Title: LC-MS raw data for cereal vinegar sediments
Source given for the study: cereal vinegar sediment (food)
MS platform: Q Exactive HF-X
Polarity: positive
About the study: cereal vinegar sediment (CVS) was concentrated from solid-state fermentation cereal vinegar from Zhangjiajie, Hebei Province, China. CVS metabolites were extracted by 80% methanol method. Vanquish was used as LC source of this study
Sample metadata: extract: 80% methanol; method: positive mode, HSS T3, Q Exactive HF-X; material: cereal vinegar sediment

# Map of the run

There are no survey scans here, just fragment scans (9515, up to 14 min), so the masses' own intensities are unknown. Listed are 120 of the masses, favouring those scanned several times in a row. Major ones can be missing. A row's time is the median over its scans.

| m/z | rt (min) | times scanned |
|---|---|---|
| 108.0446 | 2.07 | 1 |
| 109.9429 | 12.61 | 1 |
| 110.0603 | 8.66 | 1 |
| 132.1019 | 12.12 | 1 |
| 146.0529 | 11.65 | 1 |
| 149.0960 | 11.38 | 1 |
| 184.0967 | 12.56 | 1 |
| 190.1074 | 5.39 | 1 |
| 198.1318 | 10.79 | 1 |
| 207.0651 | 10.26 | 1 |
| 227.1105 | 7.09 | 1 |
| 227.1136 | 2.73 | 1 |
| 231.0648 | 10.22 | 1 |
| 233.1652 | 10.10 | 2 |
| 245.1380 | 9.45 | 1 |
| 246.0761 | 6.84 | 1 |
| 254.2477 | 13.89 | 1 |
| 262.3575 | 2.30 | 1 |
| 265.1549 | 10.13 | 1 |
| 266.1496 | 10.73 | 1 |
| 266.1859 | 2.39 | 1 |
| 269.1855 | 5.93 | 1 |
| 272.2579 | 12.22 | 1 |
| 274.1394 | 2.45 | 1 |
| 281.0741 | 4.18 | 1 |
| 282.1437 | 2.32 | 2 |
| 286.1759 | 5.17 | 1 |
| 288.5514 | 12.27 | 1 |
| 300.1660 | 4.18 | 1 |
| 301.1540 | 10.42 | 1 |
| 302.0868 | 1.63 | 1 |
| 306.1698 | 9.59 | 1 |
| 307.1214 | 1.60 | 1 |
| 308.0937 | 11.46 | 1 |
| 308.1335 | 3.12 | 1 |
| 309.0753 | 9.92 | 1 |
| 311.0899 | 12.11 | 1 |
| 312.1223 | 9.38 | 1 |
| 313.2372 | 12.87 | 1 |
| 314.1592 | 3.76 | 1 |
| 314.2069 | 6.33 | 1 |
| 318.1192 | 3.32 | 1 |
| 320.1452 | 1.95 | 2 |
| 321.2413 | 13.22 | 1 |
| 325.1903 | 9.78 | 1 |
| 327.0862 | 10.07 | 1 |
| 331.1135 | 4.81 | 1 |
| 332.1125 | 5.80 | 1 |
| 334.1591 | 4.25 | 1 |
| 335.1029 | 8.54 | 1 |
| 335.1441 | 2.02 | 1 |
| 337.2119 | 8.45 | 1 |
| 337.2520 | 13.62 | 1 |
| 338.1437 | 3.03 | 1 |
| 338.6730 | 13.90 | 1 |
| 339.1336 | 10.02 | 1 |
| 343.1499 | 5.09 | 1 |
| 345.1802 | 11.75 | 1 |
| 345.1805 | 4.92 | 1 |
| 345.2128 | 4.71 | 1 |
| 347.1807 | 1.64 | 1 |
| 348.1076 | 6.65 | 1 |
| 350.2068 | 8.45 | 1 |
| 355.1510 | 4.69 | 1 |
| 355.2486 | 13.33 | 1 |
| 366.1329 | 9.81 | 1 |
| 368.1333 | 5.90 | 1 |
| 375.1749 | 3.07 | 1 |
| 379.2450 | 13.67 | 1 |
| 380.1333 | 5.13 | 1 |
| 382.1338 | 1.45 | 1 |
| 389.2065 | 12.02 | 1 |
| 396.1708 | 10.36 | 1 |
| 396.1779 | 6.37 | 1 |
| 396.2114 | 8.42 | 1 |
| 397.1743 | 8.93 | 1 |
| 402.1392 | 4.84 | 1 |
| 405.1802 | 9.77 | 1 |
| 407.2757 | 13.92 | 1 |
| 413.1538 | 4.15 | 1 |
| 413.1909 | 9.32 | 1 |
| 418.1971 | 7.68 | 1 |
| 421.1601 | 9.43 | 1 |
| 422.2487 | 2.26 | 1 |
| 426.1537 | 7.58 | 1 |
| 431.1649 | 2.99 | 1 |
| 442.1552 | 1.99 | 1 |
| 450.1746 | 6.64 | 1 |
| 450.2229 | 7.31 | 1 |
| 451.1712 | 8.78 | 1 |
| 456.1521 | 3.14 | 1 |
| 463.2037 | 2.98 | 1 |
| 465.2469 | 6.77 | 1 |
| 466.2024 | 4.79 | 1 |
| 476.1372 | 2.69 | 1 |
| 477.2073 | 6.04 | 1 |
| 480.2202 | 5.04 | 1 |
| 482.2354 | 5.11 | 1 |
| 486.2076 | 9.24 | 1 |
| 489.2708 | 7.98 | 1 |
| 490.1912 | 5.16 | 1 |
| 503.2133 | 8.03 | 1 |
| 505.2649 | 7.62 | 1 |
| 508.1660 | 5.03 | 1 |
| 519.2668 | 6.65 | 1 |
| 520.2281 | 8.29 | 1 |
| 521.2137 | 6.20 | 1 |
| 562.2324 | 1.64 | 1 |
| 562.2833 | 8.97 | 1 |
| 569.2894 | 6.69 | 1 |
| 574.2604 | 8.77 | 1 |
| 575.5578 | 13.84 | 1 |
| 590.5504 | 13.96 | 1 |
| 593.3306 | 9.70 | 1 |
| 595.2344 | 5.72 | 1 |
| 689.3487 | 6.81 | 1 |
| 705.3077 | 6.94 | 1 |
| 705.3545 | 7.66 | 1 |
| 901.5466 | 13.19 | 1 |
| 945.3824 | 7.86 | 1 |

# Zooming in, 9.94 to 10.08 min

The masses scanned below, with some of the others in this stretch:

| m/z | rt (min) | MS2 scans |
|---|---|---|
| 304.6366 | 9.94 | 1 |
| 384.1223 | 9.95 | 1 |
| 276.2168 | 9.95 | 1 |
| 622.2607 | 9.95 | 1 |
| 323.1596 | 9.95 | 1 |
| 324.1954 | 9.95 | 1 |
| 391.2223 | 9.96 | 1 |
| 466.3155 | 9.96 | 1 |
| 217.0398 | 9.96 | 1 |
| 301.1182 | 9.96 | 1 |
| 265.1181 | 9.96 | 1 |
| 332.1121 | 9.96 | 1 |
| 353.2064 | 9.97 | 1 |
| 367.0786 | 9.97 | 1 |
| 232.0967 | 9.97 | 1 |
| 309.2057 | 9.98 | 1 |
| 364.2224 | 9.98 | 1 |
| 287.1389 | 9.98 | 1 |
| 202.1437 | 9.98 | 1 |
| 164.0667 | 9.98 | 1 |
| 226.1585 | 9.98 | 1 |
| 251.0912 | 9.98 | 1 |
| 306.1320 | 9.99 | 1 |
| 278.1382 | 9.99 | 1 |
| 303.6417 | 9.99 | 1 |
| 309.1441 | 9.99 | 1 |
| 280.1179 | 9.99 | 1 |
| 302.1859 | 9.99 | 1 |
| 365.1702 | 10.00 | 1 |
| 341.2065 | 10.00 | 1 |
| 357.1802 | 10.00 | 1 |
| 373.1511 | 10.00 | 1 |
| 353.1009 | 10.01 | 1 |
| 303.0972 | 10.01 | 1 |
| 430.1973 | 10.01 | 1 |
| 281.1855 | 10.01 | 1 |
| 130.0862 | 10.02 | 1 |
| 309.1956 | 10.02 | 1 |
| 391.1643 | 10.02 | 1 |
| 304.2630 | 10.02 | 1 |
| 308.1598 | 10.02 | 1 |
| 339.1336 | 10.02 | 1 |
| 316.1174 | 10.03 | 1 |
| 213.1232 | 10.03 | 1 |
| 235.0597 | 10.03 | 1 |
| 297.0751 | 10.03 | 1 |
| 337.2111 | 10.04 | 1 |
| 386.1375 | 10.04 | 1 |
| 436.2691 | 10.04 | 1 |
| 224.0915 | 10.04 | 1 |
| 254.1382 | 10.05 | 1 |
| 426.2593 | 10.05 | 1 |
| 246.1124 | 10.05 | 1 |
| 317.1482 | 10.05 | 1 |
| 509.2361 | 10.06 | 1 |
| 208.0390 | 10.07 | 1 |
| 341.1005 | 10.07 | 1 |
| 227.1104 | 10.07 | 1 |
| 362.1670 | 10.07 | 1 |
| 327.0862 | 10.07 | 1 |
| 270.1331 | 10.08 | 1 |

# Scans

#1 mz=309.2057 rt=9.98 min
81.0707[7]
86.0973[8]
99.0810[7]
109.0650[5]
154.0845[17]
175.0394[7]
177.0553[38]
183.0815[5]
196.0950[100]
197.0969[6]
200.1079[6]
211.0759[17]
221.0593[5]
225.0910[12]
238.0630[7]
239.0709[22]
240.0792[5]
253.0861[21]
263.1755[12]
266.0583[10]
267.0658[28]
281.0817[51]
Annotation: Best ion formula, uncertain: C18H29O4+. Some main peaks are unassigned, so the spectrum may be mixed.

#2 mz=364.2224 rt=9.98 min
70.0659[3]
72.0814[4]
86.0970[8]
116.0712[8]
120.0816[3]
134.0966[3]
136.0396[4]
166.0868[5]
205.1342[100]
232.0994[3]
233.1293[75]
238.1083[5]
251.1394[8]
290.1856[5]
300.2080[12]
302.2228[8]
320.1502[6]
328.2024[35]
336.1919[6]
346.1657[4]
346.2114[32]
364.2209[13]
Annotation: Likely formula C19H29N3O4 ([M+H]+, ion C19H30N3O4+). (p = 0.84).
Fragment ions:
- 72.0814 C4H10N+
- 86.0970 C5H12N+
- 116.0712 C5H10NO2+
- 166.0868 C9H12NO2+
- 205.1342 C12H17N2O+
- 233.1293 C13H17N2O2+
- 238.1083 C12H16NO4+
- 251.1394 C13H19N2O3+
- 300.2080 C18H26N3O+ loss of CH2O2 + H2O
- 328.2024 C19H26N3O2+ loss of 2 H2O
- 364.2209 C19H30N3O4+ precursor

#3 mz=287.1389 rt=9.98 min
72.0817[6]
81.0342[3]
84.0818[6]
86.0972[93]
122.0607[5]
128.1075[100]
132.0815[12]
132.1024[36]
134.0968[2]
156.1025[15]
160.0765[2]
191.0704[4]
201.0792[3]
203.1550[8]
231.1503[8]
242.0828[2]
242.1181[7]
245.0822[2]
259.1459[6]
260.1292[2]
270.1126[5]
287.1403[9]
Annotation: Likely formula C16H18N2O3 ([M+H]+, ion C16H19N2O3+). (p = 0.75).
Fragment ions:
- 72.0817 C4H10N+
- 84.0818 C5H10N+
- 86.0972 C5H12N+
- 122.0607 C7H8NO+
- 128.1075 C7H14NO+
- 132.0815 C9H10N+
- 132.1024 C6H14NO2+
- 156.1025 C8H14NO2+
- 203.1550 C13H19N2+ loss of C3O3
- 231.1503 C14H19N2O+ loss of C2O2
- 242.1181 C15H16NO2+ loss of CH3NO
- 259.1459 C15H19N2O2+ loss of CO
- 287.1403 C16H19N2O3+ precursor

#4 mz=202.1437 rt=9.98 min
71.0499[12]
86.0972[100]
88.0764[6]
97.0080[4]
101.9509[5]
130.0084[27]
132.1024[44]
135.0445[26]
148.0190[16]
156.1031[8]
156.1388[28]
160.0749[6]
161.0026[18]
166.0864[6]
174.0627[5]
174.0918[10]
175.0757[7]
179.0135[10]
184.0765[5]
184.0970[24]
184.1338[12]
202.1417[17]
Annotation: Likely formula C10H19NO3 ([M+H]+, ion C10H20NO3+). (p = 0.98). Class: Carboxylic acids and derivatives.
Fragment ions:
- 71.0499 C4H7O+
- 86.0972 C5H12N+
- 88.0764 C4H10NO+
- 132.1024 C6H14NO2+ loss of C4H6O
- 156.1031 C8H14NO2+ loss of C2H6O
- 156.1388 C9H18NO+ loss of CH2O2
- 184.1338 C10H18NO2+ loss of H2O

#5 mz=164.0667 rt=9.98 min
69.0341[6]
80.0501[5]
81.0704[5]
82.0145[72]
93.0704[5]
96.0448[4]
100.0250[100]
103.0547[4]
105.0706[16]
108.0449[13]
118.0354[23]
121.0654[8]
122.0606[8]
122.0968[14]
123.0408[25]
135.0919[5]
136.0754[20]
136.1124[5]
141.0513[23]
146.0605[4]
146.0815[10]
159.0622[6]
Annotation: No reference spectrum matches. Formula: undetermined. By mass alone: 105.0706 C8H9+, 93.0704 C7H9+.

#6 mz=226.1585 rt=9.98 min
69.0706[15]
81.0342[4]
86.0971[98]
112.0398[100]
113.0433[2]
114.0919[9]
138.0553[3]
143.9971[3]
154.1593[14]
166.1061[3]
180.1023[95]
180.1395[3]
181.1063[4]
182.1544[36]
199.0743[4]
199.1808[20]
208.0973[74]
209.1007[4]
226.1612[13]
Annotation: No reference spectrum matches. Formula: undetermined. By mass alone: 86.0971 C5H12N+, 69.0706 C5H9+.

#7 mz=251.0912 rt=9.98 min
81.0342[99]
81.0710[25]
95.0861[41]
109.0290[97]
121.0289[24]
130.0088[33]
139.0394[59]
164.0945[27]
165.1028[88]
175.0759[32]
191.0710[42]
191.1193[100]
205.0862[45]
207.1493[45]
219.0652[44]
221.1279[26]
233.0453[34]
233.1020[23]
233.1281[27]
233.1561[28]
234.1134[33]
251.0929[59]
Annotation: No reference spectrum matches. Formula: undetermined. Precursor loses CH4O to 219.0652, CH2O2 to 205.0862, C2H4O2 to 191.0710. By mass alone: 139.0394 C7H7O3+, 109.0290 C6H5O2+, 95.0861 C7H11+, 81.0342 C5H5O+.

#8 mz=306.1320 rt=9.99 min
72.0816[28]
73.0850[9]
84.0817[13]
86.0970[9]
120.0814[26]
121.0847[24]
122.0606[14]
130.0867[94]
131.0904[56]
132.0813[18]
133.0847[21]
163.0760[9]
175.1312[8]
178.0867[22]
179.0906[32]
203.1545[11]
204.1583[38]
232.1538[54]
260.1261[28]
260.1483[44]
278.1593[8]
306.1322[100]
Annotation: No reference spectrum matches. Formula: undetermined. By mass alone: 132.0813 C9H10N+, 130.0867 C6H12NO2+, 122.0606 C7H8NO+, 120.0814 C8H10N+, 86.0970 C5H12N+, 84.0817 C5H10N+, 72.0816 C4H10N+.

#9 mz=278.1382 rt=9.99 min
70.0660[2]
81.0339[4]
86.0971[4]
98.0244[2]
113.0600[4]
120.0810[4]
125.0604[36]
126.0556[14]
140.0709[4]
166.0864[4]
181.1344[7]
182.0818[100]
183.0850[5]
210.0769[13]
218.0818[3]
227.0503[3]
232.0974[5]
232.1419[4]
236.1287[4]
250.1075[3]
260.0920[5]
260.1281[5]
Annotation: Likely formula C15H19NO4 ([M+H]+, ion C15H20NO4+). (p = 0.93).
Fragment ions:
- 113.0600 C6H9O2+
- 125.0604 C7H9O2+
- 126.0556 C6H8NO2+
- 140.0709 C7H10NO2+
- 166.0864 C9H12NO2+
- 182.0818 C9H12NO3+ loss of C6H8O
- 210.0769 C10H12NO4+ loss of C5H8
- 232.0974 C13H14NO3+ loss of C2H6O

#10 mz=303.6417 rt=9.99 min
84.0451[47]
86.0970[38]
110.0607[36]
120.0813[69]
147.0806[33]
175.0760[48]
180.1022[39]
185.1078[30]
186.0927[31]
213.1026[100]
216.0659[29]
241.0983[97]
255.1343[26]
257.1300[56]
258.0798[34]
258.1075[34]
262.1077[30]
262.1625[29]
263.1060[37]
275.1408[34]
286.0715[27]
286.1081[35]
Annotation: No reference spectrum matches. Formula: undetermined. By mass alone: 86.0970 C5H12N+, 84.0451 C4H6NO+.

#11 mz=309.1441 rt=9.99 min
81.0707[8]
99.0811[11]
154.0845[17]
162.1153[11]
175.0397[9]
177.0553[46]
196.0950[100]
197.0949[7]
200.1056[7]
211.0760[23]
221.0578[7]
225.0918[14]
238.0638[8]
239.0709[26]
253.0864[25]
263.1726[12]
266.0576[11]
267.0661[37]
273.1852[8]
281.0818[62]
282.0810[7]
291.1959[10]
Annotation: Best ion formula, uncertain: C15H21N2O5+. Another ion of the same compound would help confirm this.

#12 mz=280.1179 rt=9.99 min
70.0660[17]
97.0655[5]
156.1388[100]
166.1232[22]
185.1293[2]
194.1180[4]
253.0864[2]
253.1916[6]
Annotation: Likely formula C14H17NO5 ([M+H]+, ion C14H18NO5+).

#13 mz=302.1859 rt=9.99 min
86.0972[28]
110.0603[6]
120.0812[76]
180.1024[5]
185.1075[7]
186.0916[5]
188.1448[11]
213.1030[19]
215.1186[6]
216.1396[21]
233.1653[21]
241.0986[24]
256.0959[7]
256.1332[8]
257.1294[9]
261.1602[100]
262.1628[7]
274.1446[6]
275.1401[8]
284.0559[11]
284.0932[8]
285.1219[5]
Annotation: Best ion formula, uncertain: C17H24N3O2+. (p = 0.56).
Fragment ions:
- 86.0972 C5H12N+
- 110.0603 C6H8NO+
- 120.0812 C8H10N+
- 180.1024 C10H14NO2+
- 185.1075 C12H13N2+
- 186.0916 C12H12NO+
- 188.1448 C13H18N+
- 213.1030 C13H13N2O+ loss of C4H11NO
- 215.1186 C13H15N2O+ loss of C4H9NO
- 216.1396 C14H18NO+ loss of C3H6N2O
- 233.1653 C14H21N2O+ loss of C3H3NO
- 257.1294 C15H17N2O2+ loss of C2H7N
- 261.1602 C15H21N2O2+ loss of C2H3N

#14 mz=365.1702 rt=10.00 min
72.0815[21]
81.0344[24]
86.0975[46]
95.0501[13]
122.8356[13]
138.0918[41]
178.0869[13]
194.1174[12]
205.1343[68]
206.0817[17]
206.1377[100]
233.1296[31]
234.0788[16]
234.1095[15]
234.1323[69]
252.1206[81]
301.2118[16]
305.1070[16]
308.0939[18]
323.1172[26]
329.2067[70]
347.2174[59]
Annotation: Best ion formula, uncertain: C18H25N2O6+. Another ion of the same compound would help confirm this.

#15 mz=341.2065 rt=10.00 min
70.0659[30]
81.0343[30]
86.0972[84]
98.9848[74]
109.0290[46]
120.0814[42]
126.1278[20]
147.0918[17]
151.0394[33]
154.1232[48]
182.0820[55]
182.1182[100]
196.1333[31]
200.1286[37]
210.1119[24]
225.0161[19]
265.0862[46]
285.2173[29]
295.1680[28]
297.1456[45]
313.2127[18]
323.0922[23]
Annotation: Likely formula C17H28N2O5 ([M+H]+, ion C17H29N2O5+). This scan alone may not settle the call. (p = 0.74).
Fragment ions:
- 70.0659 C4H8N+
- 81.0343 C5H5O+
- 86.0972 C5H12N+
- 109.0290 C6H5O2+
- 120.0814 C8H10N+
- 126.1278 C8H16N+
- 147.0918 C9H11N2+
- 151.0394 C8H7O3+
- 154.1232 C9H16NO+
- 182.0820 C9H12NO3+
- 182.1182 C10H16NO2+
- 196.1333 C11H18NO2+
- 200.1286 C10H18NO3+
- 297.1456 C14H21N2O5+ loss of C3H8
- 313.2127 C16H29N2O4+ loss of CO

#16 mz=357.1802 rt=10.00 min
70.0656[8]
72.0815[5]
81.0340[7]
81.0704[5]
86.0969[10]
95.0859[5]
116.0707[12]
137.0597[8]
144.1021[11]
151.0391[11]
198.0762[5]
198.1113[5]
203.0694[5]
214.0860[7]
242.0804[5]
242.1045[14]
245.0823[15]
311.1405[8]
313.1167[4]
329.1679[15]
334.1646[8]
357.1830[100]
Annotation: Best ion formula, uncertain: C20H25N2O4+. This scan alone may not settle the call. (p = 0.69).
Fragment ions:
- 70.0656 C4H8N+
- 72.0815 C4H10N+
- 81.0340 C5H5O+
- 81.0704 C6H9+
- 86.0969 C5H12N+
- 95.0859 C7H11+
- 116.0707 C5H10NO2+
- 137.0597 C8H9O2+
- 144.1021 C7H14NO2+
- 151.0391 C8H7O3+
- 198.0762 C9H12NO4+
- 245.0823 C14H13O4+
- 311.1405 C18H19N2O3+ loss of C2H6O
- 357.1830 C20H25N2O4+ precursor

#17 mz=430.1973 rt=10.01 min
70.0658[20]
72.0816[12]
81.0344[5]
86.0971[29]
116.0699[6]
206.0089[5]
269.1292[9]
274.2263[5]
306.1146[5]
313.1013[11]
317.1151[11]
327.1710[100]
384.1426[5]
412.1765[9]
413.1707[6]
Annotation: Best ion formula, uncertain: C22H28N3O6+. (p = 0.55).
Fragment ions:
- 70.0658 C4H8N+
- 72.0816 C4H10N+
- 81.0344 C5H5O+
- 86.0971 C5H12N+
- 269.1292 C16H17N2O2+
- 306.1146 C19H16NO3+
- 317.1151 C16H17N2O5+
- 327.1710 C19H23N2O3+

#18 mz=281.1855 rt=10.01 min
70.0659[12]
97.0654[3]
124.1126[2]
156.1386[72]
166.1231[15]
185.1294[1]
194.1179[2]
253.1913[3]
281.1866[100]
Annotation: Likely formula C15H24N2O3 ([M+H]+, ion C15H25N2O3+). (p = 0.75). Class: Carboxylic acids and derivatives.
Fragment ions:
- 70.0659 C4H8N+
- 97.0654 C6H9O+
- 156.1386 C9H18NO+
- 166.1231 C10H16NO+
- 253.1913 C14H25N2O2+ loss of CO
- 281.1866 C15H25N2O3+ precursor

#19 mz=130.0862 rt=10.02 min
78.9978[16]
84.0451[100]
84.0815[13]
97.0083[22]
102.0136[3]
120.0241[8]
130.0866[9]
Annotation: Composition C6H12NO2+; not identified further. (p = 1.00).
Fragment ions:
- 84.0451 C4H6NO+ loss of C2H6O
- 84.0815 C5H10N+ loss of CH2O2
- 130.0866 C6H12NO2+ precursor

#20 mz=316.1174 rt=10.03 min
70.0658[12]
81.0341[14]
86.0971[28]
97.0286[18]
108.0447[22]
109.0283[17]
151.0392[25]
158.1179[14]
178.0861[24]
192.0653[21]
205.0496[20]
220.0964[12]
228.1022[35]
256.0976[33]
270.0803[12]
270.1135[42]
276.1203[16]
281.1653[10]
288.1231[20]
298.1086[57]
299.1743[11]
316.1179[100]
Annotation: Composition C17H18NO5+; not identified further. (p = 0.96).
Fragment ions:
- 70.0658 C4H8N+
- 81.0341 C5H5O+
- 86.0971 C5H12N+
- 97.0286 C5H5O2+
- 108.0447 C6H6NO+
- 109.0283 C6H5O2+
- 151.0392 C8H7O3+
- 178.0861 C10H12NO2+
- 205.0496 C11H9O4+
- 228.1022 C14H14NO2+ loss of C3H4O3
- 256.0976 C15H14NO3+ loss of C2H4O2
- 270.1135 C16H16NO3+ loss of CH2O2
- 298.1086 C17H16NO4+ loss of H2O
- 316.1179 C17H18NO5+ precursor

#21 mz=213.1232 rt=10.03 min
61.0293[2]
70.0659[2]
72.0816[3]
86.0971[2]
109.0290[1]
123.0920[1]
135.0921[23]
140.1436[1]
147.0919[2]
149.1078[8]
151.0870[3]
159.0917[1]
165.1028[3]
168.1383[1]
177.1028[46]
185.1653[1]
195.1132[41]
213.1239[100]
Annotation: Composition C10H17N2O3+; not identified further. (p = 1.00). Class: Diazines.
Fragment ions:
- 61.0293 C2H5O2+
- 72.0816 C4H10N+
- 86.0971 C5H12N+
- 135.0921 C8H11N2+ loss of C2H6O3
- 149.1078 C9H13N2+ loss of CH2O2 + H2O
- 151.0870 C8H11N2O+ loss of C2H6O2
- 165.1028 C9H13N2O+ loss of CH4O2
- 177.1028 C10H13N2O+ loss of 2 H2O
- 195.1132 C10H15N2O2+ loss of H2O
- 213.1239 C10H17N2O3+ precursor

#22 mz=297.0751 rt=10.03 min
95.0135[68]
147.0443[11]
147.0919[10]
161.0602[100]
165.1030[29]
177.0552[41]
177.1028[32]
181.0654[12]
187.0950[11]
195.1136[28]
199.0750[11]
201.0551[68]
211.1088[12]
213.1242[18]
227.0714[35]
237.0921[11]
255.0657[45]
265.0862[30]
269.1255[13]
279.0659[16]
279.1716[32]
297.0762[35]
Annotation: Composition C17H13O5+; not identified further. (p = 1.00).
Fragment ions:
- 95.0135 C5H3O2+
- 147.0443 C9H7O2+
- 161.0602 C10H9O2+
- 177.0552 C10H9O3+
- 181.0654 C13H9O+
- 201.0551 C12H9O3+ loss of C5H4O2
- 227.0714 C14H11O3+ loss of C3H2O2
- 255.0657 C15H11O4+ loss of C2H2O
- 279.0659 C17H11O4+ loss of H2O
- 297.0762 C17H13O5+ precursor

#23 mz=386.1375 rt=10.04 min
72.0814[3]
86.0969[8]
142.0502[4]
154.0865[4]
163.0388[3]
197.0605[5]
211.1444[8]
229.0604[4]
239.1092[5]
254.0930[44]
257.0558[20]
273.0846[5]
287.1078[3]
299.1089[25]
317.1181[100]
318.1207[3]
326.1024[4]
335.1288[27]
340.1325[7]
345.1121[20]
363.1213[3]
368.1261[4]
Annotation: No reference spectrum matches. Formula: undetermined. By mass alone: 86.0969 C5H12N+.

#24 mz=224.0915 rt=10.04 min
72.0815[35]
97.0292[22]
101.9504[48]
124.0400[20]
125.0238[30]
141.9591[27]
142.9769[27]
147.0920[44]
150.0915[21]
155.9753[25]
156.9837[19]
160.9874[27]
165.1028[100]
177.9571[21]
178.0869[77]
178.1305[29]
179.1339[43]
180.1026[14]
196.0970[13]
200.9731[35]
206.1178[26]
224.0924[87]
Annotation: Composition C11H14NO4+; not identified further. Some main peaks are unassigned, so the spectrum may be mixed.

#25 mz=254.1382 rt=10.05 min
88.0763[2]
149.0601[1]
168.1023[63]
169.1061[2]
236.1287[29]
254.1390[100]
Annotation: Composition C13H20NO4+; not identified further. (p = 0.94).
Fragment ions:
- 168.1023 C9H14NO2+ loss of C4H6O2
- 236.1287 C13H18NO3+ loss of H2O
- 254.1390 C13H20NO4+ precursor

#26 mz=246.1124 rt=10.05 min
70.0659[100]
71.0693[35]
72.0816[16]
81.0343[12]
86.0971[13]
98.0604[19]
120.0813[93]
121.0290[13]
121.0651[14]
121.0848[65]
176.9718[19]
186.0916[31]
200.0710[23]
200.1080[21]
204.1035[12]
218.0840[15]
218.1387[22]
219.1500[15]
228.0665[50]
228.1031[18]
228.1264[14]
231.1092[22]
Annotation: Composition C14H16NO3+; not identified further. (p = 0.99).
Fragment ions:
- 70.0659 C4H8N+
- 72.0816 C4H10N+
- 81.0343 C5H5O+
- 98.0604 C5H8NO+
- 120.0813 C8H10N+
- 121.0290 C7H5O2+
- 121.0651 C8H9O+
- 186.0916 C12H12NO+ loss of C2H4O2
- 200.0710 C12H10NO2+ loss of C2H6O
- 200.1080 C13H14NO+ loss of CH2O2
- 204.1035 C12H14NO2+ loss of C2H2O
- 228.1031 C14H14NO2+ loss of H2O

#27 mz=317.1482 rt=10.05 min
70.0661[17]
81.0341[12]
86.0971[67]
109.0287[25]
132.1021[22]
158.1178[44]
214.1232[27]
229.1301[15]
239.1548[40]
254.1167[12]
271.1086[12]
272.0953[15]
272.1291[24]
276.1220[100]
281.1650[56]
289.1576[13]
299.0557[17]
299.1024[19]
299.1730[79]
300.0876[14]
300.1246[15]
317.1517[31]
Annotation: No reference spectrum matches. Formula: undetermined. Precursor loses CH3NO to 272.1291, C2H6O to 271.1086. By mass alone: 132.1021 C6H14NO2+, 109.0287 C6H5O2+, 86.0971 C5H12N+, 81.0341 C5H5O+.

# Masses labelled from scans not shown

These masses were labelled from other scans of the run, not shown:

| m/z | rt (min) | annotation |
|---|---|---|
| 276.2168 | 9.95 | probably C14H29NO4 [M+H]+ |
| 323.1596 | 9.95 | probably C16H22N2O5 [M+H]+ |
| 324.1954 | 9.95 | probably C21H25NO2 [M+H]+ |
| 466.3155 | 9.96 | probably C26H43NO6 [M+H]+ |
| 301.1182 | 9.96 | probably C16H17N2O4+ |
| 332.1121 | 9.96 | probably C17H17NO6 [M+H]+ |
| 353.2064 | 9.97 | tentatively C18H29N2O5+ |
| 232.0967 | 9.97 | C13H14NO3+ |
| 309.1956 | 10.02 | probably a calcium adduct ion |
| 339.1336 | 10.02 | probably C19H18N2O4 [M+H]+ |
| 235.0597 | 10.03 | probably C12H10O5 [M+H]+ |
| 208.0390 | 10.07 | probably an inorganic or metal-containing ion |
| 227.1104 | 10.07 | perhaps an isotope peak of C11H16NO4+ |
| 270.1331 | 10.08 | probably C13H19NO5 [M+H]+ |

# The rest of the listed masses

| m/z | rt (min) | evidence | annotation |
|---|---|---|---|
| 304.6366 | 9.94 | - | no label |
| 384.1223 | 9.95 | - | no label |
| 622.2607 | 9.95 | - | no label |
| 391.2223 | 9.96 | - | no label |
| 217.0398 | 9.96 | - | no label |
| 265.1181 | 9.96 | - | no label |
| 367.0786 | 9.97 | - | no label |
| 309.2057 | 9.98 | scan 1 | tentatively C18H29O4+ (the spectrum may be mixed) |
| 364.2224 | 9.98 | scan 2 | probably C19H29N3O4 [M+H]+ |
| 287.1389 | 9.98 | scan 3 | probably C16H18N2O3 [M+H]+ |
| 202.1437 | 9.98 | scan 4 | probably C10H19NO3 [M+H]+ |
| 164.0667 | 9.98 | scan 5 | no label |
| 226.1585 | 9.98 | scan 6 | no label |
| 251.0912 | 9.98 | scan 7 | no label |
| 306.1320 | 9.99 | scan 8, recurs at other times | no label (perhaps background, or a peak's tail) |
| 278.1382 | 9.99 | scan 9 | probably C15H19NO4 [M+H]+ |
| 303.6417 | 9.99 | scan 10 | no label |
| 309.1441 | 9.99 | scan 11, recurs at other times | tentatively C15H21N2O5+ (perhaps background, or a peak's tail) |
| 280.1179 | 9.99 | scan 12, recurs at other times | probably C14H17NO5 [M+H]+ (perhaps background, or a peak's tail) |
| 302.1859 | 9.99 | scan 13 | tentatively C17H24N3O2+ |
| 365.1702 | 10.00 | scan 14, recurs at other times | tentatively C18H25N2O6+ (perhaps background, or a peak's tail) |
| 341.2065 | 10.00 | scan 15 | probably C17H28N2O5 [M+H]+ |
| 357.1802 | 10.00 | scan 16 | tentatively C20H25N2O4+ |
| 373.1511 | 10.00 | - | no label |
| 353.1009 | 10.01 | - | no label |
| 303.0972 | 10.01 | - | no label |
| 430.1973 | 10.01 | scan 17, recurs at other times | tentatively C22H28N3O6+ (perhaps background, or a peak's tail) |
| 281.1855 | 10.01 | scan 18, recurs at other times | probably C15H24N2O3 [M+H]+ (perhaps background, or a peak's tail) |
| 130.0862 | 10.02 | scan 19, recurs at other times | C6H12NO2+ (perhaps background, or a peak's tail) |
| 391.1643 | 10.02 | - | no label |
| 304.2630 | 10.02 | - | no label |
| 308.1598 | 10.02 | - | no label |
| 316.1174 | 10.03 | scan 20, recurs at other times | C17H18NO5+ (perhaps background, or a peak's tail) |
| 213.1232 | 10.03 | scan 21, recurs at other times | C10H17N2O3+ (perhaps background, or a peak's tail) |
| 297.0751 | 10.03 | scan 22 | C17H13O5+ |
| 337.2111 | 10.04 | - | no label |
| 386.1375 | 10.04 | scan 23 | no label |
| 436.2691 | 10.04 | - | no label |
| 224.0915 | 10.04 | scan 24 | probably C11H14NO4+ (the spectrum may be mixed) |
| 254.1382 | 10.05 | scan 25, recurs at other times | C13H20NO4+ (perhaps background, or a peak's tail) |
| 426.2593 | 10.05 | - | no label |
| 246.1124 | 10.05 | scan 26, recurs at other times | C14H16NO3+ (perhaps background, or a peak's tail) |
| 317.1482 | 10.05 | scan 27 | no label |
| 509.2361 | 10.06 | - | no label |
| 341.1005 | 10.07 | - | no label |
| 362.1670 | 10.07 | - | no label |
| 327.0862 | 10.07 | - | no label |